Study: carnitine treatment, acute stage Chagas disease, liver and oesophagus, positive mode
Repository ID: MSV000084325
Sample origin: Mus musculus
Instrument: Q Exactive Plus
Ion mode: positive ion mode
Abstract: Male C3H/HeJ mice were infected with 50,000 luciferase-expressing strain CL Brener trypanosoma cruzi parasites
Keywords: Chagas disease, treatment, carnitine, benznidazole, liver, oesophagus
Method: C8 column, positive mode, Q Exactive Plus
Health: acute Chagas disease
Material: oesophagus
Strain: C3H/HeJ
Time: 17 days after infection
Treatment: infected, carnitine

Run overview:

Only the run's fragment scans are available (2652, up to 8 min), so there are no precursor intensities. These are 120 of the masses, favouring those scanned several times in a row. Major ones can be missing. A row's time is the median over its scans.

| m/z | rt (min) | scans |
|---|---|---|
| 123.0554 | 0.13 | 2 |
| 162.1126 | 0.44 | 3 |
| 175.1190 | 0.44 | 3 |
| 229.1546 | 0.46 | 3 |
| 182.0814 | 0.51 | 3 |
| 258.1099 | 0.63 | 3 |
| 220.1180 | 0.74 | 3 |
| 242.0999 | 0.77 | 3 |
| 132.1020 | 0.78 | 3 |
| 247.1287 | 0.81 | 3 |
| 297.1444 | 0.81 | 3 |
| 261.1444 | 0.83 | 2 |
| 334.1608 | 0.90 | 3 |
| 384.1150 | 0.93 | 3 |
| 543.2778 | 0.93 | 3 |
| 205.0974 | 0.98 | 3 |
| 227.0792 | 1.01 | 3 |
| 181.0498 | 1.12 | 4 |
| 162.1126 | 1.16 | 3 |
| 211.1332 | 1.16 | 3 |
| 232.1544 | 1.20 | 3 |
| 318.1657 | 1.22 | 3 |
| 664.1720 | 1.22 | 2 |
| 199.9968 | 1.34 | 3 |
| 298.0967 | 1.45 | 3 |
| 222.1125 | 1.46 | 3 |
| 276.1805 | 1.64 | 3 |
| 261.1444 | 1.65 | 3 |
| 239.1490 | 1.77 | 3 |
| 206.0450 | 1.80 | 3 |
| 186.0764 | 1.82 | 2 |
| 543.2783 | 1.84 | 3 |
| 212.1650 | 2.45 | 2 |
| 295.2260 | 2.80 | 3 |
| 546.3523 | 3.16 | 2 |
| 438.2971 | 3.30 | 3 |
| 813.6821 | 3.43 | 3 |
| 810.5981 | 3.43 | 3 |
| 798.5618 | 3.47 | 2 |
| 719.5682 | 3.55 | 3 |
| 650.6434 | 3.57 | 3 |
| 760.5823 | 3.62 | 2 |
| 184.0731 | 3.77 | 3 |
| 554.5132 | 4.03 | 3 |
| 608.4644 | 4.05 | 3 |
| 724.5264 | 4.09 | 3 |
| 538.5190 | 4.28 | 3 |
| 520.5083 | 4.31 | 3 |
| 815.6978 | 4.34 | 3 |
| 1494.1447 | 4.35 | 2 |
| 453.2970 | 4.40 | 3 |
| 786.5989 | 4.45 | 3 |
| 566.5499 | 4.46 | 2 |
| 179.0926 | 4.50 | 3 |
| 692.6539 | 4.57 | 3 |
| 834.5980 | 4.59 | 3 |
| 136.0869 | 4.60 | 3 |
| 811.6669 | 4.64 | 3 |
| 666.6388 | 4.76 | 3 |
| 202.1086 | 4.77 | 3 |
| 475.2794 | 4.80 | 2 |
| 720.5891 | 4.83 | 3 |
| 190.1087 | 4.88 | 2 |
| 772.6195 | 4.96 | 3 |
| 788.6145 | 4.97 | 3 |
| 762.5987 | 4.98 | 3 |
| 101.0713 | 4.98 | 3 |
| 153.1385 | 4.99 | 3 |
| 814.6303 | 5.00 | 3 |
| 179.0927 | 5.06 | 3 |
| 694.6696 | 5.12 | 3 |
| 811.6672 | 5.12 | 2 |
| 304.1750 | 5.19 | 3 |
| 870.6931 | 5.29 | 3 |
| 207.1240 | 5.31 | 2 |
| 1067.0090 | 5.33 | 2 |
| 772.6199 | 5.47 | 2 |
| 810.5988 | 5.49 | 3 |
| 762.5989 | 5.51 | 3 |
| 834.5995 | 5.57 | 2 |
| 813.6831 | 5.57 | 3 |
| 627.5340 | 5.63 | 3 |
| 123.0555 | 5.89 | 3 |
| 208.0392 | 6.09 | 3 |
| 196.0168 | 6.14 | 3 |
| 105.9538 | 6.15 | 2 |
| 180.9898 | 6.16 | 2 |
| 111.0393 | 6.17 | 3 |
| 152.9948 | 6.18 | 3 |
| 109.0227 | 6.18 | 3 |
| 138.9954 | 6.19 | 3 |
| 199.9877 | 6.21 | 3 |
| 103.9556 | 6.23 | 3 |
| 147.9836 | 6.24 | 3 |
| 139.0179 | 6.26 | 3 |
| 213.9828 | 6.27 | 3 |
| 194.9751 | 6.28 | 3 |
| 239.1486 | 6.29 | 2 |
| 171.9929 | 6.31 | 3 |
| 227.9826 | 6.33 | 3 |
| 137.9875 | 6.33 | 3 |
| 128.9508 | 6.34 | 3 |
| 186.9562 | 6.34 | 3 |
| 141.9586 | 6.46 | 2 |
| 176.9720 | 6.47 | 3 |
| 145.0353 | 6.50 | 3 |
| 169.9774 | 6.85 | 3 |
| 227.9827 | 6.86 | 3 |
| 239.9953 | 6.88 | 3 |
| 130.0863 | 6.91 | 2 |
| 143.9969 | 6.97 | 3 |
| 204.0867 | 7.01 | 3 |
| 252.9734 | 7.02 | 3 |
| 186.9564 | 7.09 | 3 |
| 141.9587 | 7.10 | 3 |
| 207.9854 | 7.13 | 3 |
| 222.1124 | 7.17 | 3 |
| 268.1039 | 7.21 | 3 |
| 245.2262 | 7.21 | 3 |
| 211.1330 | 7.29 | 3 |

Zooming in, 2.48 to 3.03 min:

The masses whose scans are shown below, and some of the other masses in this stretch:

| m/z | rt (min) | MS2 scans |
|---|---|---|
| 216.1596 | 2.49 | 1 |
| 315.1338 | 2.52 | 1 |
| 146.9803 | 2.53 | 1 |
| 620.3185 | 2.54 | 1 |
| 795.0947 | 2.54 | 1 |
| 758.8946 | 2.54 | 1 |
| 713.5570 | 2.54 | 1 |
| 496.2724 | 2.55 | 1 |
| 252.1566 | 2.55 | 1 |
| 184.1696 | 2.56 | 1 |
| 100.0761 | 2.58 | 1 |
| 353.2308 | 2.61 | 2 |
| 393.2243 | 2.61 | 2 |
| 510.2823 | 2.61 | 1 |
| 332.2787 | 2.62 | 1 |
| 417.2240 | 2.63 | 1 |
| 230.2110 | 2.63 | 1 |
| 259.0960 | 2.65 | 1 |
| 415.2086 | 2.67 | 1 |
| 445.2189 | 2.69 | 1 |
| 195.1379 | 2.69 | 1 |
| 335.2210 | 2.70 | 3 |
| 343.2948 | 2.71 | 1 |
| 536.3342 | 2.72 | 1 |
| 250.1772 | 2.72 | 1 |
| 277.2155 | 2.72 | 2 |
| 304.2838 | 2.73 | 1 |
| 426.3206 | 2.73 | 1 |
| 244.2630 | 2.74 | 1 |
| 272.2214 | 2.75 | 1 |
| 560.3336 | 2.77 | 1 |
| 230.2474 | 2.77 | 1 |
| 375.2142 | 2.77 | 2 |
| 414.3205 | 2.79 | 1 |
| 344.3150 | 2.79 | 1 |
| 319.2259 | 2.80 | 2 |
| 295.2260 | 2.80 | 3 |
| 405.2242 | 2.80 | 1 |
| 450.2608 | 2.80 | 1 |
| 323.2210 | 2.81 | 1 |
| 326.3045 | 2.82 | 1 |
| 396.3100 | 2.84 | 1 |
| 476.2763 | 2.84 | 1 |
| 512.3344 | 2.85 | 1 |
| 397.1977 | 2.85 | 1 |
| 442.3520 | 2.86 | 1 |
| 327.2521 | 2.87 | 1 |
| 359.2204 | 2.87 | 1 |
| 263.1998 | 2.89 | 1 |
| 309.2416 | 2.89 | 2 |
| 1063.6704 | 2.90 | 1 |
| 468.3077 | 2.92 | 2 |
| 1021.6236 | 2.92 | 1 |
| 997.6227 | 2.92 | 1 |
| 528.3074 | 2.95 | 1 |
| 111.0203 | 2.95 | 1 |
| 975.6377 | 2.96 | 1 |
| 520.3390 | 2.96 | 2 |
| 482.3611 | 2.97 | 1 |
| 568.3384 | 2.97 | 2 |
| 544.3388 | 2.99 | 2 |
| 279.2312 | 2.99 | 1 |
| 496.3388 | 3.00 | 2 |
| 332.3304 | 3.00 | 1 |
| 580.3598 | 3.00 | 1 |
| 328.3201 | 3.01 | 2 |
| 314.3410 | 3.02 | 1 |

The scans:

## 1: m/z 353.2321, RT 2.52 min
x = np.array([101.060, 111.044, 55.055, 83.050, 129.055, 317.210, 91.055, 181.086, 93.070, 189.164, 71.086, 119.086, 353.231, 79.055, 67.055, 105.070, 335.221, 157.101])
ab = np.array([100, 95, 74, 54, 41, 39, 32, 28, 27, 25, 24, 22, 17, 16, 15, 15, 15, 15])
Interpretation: The ion is C20H33O5+.
Peaks: 55.055 = C4H7+; 67.055 = C5H7+; 71.086 = C5H11+; 79.055 = C6H7+; 83.050 = C5H7O+; 91.055 = C7H7+; 93.070 = C7H9+; 101.060 = C5H9O2+; 105.070 = C8H9+; 111.044 = C6H7O2+; 119.086 = C9H11+; 129.055 = C6H9O3+; 157.101 = C12H13+; 181.086 = C10H13O3+; 189.164 = C14H21+; 317.210 = C20H29O3+; 335.221 = C20H31O4+; 353.231 = C20H33O5+ precursor

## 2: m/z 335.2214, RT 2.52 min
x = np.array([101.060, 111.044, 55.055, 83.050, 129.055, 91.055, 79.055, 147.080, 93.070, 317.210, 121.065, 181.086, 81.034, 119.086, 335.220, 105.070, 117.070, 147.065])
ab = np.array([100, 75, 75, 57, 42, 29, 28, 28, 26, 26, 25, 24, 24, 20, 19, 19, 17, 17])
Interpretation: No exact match. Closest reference: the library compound, CCC=CCC(O)C=CC1C(O)CC2OC(=CCCCC(=O)O)CC21 ([M+H]+ 351.2166), shifted by -15.9949 (-O). Formula C20H30O4, [M+H]+. Probably one oxygen fewer (a deoxy form); the site is not known. The link is tentative.
Peaks: 55.055 = C4H7+; 79.055 = C6H7+; 83.050 = C5H7O+; 91.055 = C7H7+; 93.070 = C7H9+; 101.060 = C5H9O2+; 105.070 = C8H9+; 111.044 = C6H7O2+; 117.070 = C9H9+; 119.086 = C9H11+; 121.065 = C8H9O+; 129.055 = C6H9O3+; 147.065 = C6H11O4+; 147.080 = C10H11O+; 181.086 = C10H13O3+; 317.210 = C20H29O3+; 335.220 = C20H31O4+ precursor

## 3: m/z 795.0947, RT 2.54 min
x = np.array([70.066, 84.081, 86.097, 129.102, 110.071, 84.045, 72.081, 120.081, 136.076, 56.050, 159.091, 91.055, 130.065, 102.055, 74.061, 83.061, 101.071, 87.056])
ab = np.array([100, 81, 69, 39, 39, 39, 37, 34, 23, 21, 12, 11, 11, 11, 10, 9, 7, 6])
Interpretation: By mass alone: 159.091 C10H11N2+, 130.065 C9H8N+, 120.081 C8H10N+, 110.071 C5H8N3+, 102.055 C4H8NO2+, 101.071 C4H9N2O+, 91.055 C7H7+, 87.056 C3H7N2O+, 86.097 C5H12N+, 84.081 C5H10N+, 84.045 C4H6NO+, 83.061 C4H7N2+, 74.061 C3H8NO+, 72.081 C4H10N+, 70.066 C4H8N+, 56.050 C3H6N+. Often a marker: 120.081 (phenylalanine immonium), 110.071 (histidine immonium), 86.097 (leucine or isoleucine immonium); isomers are possible.

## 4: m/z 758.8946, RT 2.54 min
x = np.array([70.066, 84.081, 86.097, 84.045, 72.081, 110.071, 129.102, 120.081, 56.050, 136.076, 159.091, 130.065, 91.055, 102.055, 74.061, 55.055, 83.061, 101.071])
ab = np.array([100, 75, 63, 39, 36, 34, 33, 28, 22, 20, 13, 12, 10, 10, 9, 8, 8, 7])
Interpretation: By mass alone: 159.091 C10H11N2+, 130.065 C9H8N+, 120.081 C8H10N+, 110.071 C5H8N3+, 102.055 C4H8NO2+, 101.071 C4H9N2O+, 91.055 C7H7+, 86.097 C5H12N+, 84.081 C5H10N+, 84.045 C4H6NO+, 83.061 C4H7N2+, 74.061 C3H8NO+, 72.081 C4H10N+, 70.066 C4H8N+, 56.050 C3H6N+, 55.055 C4H7+. Often a marker: 120.081 (phenylalanine immonium), 110.071 (histidine immonium), 86.097 (leucine or isoleucine immonium); isomers are possible.

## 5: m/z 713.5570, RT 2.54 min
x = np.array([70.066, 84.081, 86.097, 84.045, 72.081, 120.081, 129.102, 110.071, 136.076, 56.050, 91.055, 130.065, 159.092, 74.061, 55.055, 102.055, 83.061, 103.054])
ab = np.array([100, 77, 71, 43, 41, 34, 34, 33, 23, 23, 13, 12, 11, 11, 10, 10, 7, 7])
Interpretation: By mass alone: 159.092 C10H11N2+, 130.065 C9H8N+, 120.081 C8H10N+, 110.071 C5H8N3+, 103.054 C8H7+, 102.055 C4H8NO2+, 91.055 C7H7+, 86.097 C5H12N+, 84.081 C5H10N+, 84.045 C4H6NO+, 83.061 C4H7N2+, 74.061 C3H8NO+, 72.081 C4H10N+, 70.066 C4H8N+, 56.050 C3H6N+, 55.055 C4H7+. Often a marker: 120.081 (phenylalanine immonium), 110.071 (histidine immonium), 86.097 (leucine or isoleucine immonium); isomers are possible.

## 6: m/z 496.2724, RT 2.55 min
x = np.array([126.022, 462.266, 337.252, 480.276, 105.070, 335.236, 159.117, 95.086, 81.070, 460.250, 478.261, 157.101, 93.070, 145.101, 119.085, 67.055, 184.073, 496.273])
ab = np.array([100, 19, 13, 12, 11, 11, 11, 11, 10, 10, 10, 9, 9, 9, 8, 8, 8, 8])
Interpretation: The ion is C26H42NO6S+.
Peaks: 67.055 = C5H7+; 81.070 = C6H9+; 93.070 = C7H9+; 95.086 = C7H11+; 105.070 = C8H9+; 119.085 = C9H11+; 126.022 = C2H8NO3S+; 145.101 = C11H13+; 157.101 = C12H13+; 159.117 = C12H15+; 335.236 = C24H31O+; 337.252 = C24H33O+; 460.250 = C26H38NO4S+; 478.261 = C26H40NO5S+; 496.273 = C26H42NO6S+ precursor

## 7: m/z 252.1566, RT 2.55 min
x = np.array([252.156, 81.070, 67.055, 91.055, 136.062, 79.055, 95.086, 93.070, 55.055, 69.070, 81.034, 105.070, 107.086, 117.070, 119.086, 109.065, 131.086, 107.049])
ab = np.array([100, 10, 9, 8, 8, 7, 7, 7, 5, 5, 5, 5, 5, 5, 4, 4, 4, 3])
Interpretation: The ion is C12H23NNaO3+. This ion alone may not settle the call.
Peaks: 55.055 = C4H7+; 67.055 = C5H7+; 69.070 = C5H9+; 79.055 = C6H7+; 81.034 = C5H5O+; 81.070 = C6H9+; 91.055 = C7H7+; 93.070 = C7H9+; 95.086 = C7H11+; 105.070 = C8H9+; 107.049 = C7H7O+; 107.086 = C8H11+; 109.065 = C7H9O+; 117.070 = C9H9+; 119.086 = C9H11+; 131.086 = C10H11+; 252.156 = C12H23NNaO3+ precursor

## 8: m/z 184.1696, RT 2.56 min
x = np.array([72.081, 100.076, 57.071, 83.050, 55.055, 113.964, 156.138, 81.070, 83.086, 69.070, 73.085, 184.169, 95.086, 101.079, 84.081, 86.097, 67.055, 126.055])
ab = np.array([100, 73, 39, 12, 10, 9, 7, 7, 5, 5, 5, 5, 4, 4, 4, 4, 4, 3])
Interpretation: Tentative composition C11H22NO+.
Peaks: 55.055 = C4H7+; 57.071 = C4H9+; 69.070 = C5H9+; 72.081 = C4H10N+; 81.070 = C6H9+; 83.050 = C5H7O+; 83.086 = C6H11+; 100.076 = C5H10NO+; 156.138 = C9H18NO+; 184.169 = C11H22NO+ precursor

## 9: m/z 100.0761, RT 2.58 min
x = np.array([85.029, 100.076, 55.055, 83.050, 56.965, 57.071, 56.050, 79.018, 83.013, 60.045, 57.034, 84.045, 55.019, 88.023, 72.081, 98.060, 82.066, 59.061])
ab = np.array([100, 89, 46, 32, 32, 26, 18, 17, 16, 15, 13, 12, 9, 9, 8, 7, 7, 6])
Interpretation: The ion is C5H10NO+.

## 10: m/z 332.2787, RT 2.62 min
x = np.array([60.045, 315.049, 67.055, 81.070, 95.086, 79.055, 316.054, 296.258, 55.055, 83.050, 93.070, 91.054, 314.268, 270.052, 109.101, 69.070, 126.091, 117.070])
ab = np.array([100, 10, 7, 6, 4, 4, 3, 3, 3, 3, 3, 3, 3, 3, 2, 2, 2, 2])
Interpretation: Ion C18H38NO4+, likely [M+H]+ of C18H37NO4; structure open.
Peaks: 60.045 = C2H6NO+; 67.055 = C5H7+; 79.055 = C6H7+; 81.070 = C6H9+; 95.086 = C7H11+

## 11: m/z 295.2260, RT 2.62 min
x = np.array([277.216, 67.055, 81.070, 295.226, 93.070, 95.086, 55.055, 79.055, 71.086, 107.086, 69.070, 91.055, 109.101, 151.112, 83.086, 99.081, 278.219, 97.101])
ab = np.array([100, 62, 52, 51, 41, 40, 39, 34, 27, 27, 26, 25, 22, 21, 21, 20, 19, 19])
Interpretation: The ion is C18H31O3+.
Peaks: 55.055 = C4H7+; 67.055 = C5H7+; 69.070 = C5H9+; 71.086 = C5H11+; 79.055 = C6H7+; 81.070 = C6H9+; 83.086 = C6H11+; 91.055 = C7H7+; 93.070 = C7H9+; 95.086 = C7H11+; 97.101 = C7H13+; 99.081 = C6H11O+; 107.086 = C8H11+; 109.101 = C8H13+; 151.112 = C10H15O+; 277.216 = C18H29O2+; 295.226 = C18H31O3+ precursor

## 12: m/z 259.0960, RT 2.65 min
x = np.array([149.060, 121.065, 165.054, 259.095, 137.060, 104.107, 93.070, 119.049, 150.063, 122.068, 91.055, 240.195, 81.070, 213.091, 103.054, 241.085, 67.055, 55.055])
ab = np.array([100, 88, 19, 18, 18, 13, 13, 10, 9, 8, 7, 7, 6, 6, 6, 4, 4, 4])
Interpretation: The ion is C15H15O4+.
Peaks: 67.055 = C5H7+; 81.070 = C6H9+; 91.055 = C7H7+; 93.070 = C7H9+; 103.054 = C8H7+; 119.049 = C8H7O+; 121.065 = C8H9O+; 137.060 = C8H9O2+; 149.060 = C9H9O2+; 165.054 = C9H9O3+; 213.091 = C14H13O2+; 241.085 = C15H13O3+; 259.095 = C15H15O4+ precursor

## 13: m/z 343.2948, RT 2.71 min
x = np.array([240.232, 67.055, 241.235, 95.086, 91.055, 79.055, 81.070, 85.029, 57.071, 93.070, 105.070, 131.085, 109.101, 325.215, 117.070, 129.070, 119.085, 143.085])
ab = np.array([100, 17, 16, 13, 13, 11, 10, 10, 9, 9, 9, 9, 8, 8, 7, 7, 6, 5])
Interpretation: The ion is C19H39N2O3+. Class: Carboxylic acids and derivatives.
Peaks: 57.071 = C4H9+; 67.055 = C5H7+; 79.055 = C6H7+; 81.070 = C6H9+; 85.029 = C4H5O2+; 91.055 = C7H7+; 93.070 = C7H9+; 95.086 = C7H11+; 105.070 = C8H9+; 109.101 = C8H13+; 117.070 = C9H9+; 119.085 = C9H11+; 129.070 = C10H9+; 131.085 = C10H11+; 143.085 = C11H11+; 240.232 = C15H30NO+

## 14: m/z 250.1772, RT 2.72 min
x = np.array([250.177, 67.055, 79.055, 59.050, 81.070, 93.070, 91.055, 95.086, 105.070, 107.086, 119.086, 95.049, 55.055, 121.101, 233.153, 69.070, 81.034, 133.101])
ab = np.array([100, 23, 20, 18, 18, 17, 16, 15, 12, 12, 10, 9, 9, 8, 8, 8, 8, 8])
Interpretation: The ion is C13H25NNaO2+. This ion alone may not settle the call.
Peaks: 55.055 = C4H7+; 59.050 = C3H7O+; 67.055 = C5H7+; 69.070 = C5H9+; 79.055 = C6H7+; 81.034 = C5H5O+; 81.070 = C6H9+; 91.055 = C7H7+; 93.070 = C7H9+; 95.049 = C6H7O+; 95.086 = C7H11+; 105.070 = C8H9+; 107.086 = C8H11+; 119.086 = C9H11+; 121.101 = C9H13+; 133.101 = C10H13+; 250.177 = C13H25NNaO2+ precursor

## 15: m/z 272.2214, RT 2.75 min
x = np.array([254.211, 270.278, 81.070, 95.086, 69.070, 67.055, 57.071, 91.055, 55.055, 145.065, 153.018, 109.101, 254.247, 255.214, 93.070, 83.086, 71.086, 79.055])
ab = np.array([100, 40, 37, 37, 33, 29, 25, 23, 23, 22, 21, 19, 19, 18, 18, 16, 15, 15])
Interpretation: The ion is C15H30NO3+.
Peaks: 55.055 = C4H7+; 57.071 = C4H9+; 67.055 = C5H7+; 69.070 = C5H9+; 71.086 = C5H11+; 79.055 = C6H7+; 81.070 = C6H9+; 83.086 = C6H11+; 91.055 = C7H7+; 93.070 = C7H9+; 95.086 = C7H11+; 109.101 = C8H13+; 254.211 = C15H28NO2+

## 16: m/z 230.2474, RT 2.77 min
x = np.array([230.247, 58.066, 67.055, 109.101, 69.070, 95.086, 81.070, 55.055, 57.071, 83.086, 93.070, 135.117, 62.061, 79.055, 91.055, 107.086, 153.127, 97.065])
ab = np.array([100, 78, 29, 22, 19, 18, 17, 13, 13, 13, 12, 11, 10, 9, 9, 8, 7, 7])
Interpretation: The ion is C14H32NO+.
Peaks: 55.055 = C4H7+; 57.071 = C4H9+; 67.055 = C5H7+; 69.070 = C5H9+; 81.070 = C6H9+; 83.086 = C6H11+; 95.086 = C7H11+; 109.101 = C8H13+; 230.247 = C14H32NO+ precursor

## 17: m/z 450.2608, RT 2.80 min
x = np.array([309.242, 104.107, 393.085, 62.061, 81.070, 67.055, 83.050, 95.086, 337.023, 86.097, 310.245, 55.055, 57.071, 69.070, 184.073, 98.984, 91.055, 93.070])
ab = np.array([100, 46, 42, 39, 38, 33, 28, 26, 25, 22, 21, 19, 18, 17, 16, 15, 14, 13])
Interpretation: The ion is C21H41NO7P+. Class: Glycerophospholipids.
Peaks: 55.055 = C4H7+; 57.071 = C4H9+; 62.061 = C2H8NO+; 67.055 = C5H7+; 69.070 = C5H9+; 81.070 = C6H9+; 83.050 = C5H7O+; 86.097 = C5H12N+; 91.055 = C7H7+; 93.070 = C7H9+; 95.086 = C7H11+; 98.984 = H4O4P+; 104.107 = C5H14NO+; 184.073 = C5H15NO4P+; 309.242 = C19H33O3+

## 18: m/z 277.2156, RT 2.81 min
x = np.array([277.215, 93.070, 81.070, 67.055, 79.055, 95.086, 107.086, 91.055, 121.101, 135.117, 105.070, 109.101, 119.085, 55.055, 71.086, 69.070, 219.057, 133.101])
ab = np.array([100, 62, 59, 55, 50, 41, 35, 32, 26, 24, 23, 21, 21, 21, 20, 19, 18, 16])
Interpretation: The ion is C18H29O2+.
Peaks: 55.055 = C4H7+; 67.055 = C5H7+; 69.070 = C5H9+; 71.086 = C5H11+; 79.055 = C6H7+; 81.070 = C6H9+; 91.055 = C7H7+; 93.070 = C7H9+; 95.086 = C7H11+; 105.070 = C8H9+; 107.086 = C8H11+; 109.101 = C8H13+; 119.085 = C9H11+; 121.101 = C9H13+; 133.101 = C10H13+; 135.117 = C10H15+; 277.215 = C18H29O2+ precursor

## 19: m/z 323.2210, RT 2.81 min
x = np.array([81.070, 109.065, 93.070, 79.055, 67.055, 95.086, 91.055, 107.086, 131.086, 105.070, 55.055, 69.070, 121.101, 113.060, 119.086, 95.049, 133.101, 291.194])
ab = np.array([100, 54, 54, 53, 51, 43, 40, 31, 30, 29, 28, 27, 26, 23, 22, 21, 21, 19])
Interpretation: The ion is C19H31O4+.
Peaks: 55.055 = C4H7+; 67.055 = C5H7+; 69.070 = C5H9+; 79.055 = C6H7+; 81.070 = C6H9+; 91.055 = C7H7+; 93.070 = C7H9+; 95.049 = C6H7O+; 95.086 = C7H11+; 105.070 = C8H9+; 107.086 = C8H11+; 109.065 = C7H9O+; 113.060 = C6H9O2+; 119.086 = C9H11+; 121.101 = C9H13+; 131.086 = C10H11+; 133.101 = C10H13+

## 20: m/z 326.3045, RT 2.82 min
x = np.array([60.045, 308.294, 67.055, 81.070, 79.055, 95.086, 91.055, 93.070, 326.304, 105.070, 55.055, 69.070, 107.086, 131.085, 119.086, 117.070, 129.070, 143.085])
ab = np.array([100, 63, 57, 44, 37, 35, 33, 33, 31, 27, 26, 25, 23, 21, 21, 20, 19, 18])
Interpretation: Ion C20H40NO2+, likely [M+H]+ of C20H39NO2; structure open.
Candidates for C20H39NO2 [M+H]+, with the chance of each: 2-amino-1-hydroxyicos-11-en-3-one, CCCCCCCCC=CCCCCCCCC(=O)C(N)CO: 0.24; N-[(E,2R)-1-hydroxyoctadec-4-en-2-yl]acetamide, CCCCCCCCCCCCCC=CCC(CO)NC(C)=O: 0.03; none of these: 0.73
Peaks: 55.055 = C4H7+; 60.045 = C2H6NO+; 67.055 = C5H7+; 69.070 = C5H9+; 79.055 = C6H7+; 81.070 = C6H9+; 91.055 = C7H7+; 93.070 = C7H9+; 95.086 = C7H11+; 105.070 = C8H9+; 107.086 = C8H11+; 117.070 = C9H9+; 119.086 = C9H11+; 131.085 = C10H11+; 308.294 = C20H38NO+; 326.304 = C20H40NO2+ precursor

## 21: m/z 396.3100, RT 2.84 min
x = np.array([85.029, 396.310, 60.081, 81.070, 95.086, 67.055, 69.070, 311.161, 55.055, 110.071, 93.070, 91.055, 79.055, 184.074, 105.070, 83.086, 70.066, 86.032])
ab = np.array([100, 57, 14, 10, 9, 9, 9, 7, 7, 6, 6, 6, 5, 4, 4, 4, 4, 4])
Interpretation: The ion is C23H42NO4+. Class: Fatty Acyls.
Peaks: 55.055 = C4H7+; 60.081 = C3H10N+; 67.055 = C5H7+; 69.070 = C5H9+; 70.066 = C4H8N+; 79.055 = C6H7+; 81.070 = C6H9+; 83.086 = C6H11+; 85.029 = C4H5O2+; 91.055 = C7H7+; 93.070 = C7H9+; 95.086 = C7H11+; 105.070 = C8H9+; 396.310 = C23H42NO4+ precursor

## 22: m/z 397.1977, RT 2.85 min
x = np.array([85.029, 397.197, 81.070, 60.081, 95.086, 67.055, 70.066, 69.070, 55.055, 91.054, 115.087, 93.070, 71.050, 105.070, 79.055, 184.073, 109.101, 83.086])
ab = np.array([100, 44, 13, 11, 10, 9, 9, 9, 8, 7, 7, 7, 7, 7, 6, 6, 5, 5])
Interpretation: By mass alone: 115.087 C5H11N2O+, 105.070 C8H9+, 95.086 C7H11+, 93.070 C7H9+, 91.054 C7H7+, 85.029 C4H5O2+, 81.070 C6H9+, 79.055 C6H7+, 71.050 C4H7O+, 70.066 C4H8N+, 69.070 C5H9+, 67.055 C5H7+, 60.081 C3H10N+, 55.055 C4H7+. Often a marker: 85.029 (the acylcarnitine marker); isomers are possible. Ranked ion formulas (unconfirmed): C20H25N6O3+, score 0.12.

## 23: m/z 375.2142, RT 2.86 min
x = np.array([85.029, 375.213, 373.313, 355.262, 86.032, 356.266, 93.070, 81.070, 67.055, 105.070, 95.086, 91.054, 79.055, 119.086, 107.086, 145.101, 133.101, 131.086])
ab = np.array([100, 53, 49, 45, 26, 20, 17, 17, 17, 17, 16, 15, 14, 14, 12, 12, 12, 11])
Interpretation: Ion C20H32NaO5+, likely [M+Na]+ of C20H32O5; structure open.
Peaks: 67.055 = C5H7+; 79.055 = C6H7+; 81.070 = C6H9+; 85.029 = C4H5O2+; 91.054 = C7H7+; 93.070 = C7H9+; 95.086 = C7H11+; 105.070 = C8H9+; 107.086 = C8H11+; 119.086 = C9H11+; 131.086 = C10H11+; 133.101 = C10H13+; 145.101 = C11H13+; 375.213 = C20H32NaO5+ precursor

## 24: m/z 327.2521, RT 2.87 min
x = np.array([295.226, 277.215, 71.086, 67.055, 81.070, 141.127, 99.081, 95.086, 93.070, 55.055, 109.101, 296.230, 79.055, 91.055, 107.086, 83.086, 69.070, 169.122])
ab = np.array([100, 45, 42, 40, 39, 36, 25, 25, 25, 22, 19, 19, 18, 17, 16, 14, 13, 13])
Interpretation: Ion C19H35O4+, likely [M+H]+ of C19H34O4; structure open.
Candidates for C19H34O4 [M+H]+, with the chance of each: CCCCCC(=O)CCCC(=O)CCCCCCCC(=O)OC (in silico): 0.12; none of these: 0.88
Peaks: 55.055 = C4H7+; 67.055 = C5H7+; 69.070 = C5H9+; 71.086 = C5H11+; 79.055 = C6H7+; 81.070 = C6H9+; 83.086 = C6H11+; 91.055 = C7H7+; 93.070 = C7H9+; 95.086 = C7H11+; 99.081 = C6H11O+; 107.086 = C8H11+; 109.101 = C8H13+; 141.127 = C9H17O+; 169.122 = C10H17O2+; 277.215 = C18H29O2+; 295.226 = C18H31O3+

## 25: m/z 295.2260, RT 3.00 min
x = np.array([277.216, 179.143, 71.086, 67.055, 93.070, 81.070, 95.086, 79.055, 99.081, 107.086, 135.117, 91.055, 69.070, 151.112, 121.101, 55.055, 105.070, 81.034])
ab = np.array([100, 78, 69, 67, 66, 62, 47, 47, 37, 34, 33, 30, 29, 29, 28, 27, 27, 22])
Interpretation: Ion C18H31O3+, likely [M+H]+ of C18H30O3; structure open.
Peaks: 55.055 = C4H7+; 67.055 = C5H7+; 69.070 = C5H9+; 71.086 = C5H11+; 79.055 = C6H7+; 81.034 = C5H5O+; 81.070 = C6H9+; 91.055 = C7H7+; 93.070 = C7H9+; 95.086 = C7H11+; 99.081 = C6H11O+; 105.070 = C8H9+; 107.086 = C8H11+; 121.101 = C9H13+; 135.117 = C10H15+; 151.112 = C10H15O+; 179.143 = C12H19O+; 277.216 = C18H29O2+

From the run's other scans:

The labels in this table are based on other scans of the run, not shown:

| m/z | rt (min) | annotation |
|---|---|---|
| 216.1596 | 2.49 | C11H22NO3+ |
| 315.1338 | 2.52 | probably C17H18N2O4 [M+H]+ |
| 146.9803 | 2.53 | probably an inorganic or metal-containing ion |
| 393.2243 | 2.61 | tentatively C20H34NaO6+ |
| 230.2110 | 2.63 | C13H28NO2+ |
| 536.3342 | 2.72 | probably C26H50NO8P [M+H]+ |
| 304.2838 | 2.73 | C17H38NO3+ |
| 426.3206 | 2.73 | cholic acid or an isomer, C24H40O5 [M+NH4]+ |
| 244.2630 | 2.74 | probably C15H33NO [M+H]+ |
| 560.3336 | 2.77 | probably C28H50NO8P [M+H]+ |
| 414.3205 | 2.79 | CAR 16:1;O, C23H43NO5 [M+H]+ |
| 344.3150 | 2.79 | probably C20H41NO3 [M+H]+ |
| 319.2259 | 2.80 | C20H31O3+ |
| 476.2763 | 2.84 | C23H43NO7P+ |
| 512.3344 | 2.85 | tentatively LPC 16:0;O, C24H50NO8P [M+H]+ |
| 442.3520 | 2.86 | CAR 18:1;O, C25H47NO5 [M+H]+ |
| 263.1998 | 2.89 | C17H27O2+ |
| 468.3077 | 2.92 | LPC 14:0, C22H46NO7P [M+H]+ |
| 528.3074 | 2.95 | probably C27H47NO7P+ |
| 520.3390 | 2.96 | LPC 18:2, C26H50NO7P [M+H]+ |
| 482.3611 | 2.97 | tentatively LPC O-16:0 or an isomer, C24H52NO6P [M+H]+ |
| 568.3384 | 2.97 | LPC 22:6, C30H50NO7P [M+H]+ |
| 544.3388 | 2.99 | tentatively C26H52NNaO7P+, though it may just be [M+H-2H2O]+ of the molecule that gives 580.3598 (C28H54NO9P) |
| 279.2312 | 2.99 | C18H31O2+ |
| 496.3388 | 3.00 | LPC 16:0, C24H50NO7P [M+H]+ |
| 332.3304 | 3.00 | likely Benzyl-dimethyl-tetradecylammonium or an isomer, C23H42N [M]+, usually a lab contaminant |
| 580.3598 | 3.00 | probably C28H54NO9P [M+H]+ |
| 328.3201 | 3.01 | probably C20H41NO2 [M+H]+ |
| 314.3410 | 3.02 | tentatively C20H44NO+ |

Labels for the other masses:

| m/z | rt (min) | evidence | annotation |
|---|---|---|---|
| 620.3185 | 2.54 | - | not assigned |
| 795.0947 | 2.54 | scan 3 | not assigned |
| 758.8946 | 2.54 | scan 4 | not assigned |
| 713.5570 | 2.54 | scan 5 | not assigned |
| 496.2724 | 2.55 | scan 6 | C26H42NO6S+ |
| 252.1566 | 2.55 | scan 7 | probably C12H23NNaO3+ |
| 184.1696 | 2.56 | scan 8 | tentatively C11H22NO+ |
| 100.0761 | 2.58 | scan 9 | probably C5H10NO+ |
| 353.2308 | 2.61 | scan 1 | C20H33O5+ |
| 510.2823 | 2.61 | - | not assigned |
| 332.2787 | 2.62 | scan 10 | probably C18H37NO4 [M+H]+ |
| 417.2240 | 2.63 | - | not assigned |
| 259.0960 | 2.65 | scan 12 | C15H15O4+ |
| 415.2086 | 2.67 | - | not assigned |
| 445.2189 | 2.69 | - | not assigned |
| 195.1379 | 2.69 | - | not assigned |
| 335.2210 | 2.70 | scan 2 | probably C20H30O4 [M+H]+ |
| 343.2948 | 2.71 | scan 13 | C19H39N2O3+ |
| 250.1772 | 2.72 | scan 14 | probably C13H25NNaO2+ |
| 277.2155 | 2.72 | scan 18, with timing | probably [M+H-H2O]+ of the molecule that gives 295.2260 (C18H30O3) |
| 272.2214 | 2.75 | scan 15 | C15H30NO3+ |
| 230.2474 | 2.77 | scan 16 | C14H32NO+ |
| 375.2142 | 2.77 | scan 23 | probably C20H32O5 [M+Na]+ |
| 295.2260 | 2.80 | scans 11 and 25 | probably C18H30O3 [M+H]+ |
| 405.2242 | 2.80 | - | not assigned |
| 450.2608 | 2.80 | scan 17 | C21H41NO7P+ |
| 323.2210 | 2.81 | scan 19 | C19H31O4+ |
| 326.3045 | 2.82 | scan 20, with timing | probably [M+H-H2O]+ of the molecule that gives 344.3150 (C20H41NO3) |
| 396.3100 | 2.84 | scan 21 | C23H42NO4+ |
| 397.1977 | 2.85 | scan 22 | not assigned |
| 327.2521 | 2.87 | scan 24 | probably C19H34O4 [M+H]+ |
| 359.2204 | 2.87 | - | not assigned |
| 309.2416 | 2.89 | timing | probably [M+H-H2O]+ of the molecule that gives 327.2521 (C19H34O4) |
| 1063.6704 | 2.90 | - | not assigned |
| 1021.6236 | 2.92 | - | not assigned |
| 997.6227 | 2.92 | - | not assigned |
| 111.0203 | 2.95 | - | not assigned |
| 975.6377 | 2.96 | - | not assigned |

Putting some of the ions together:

- At 2.79 min, 2 masses probably come from one molecule, C20H41NO3: 344.3150 [M+H]+ and 326.3045 [M+H-H2O]+.
- At 2.80 min, 2 masses probably come from one molecule, C18H30O3: 295.2260 [M+H]+ and 277.2155 [M+H-H2O]+.
- At 2.87 min, 2 masses probably come from one molecule, C19H34O4: 327.2521 [M+H]+ and 309.2416 [M+H-H2O]+.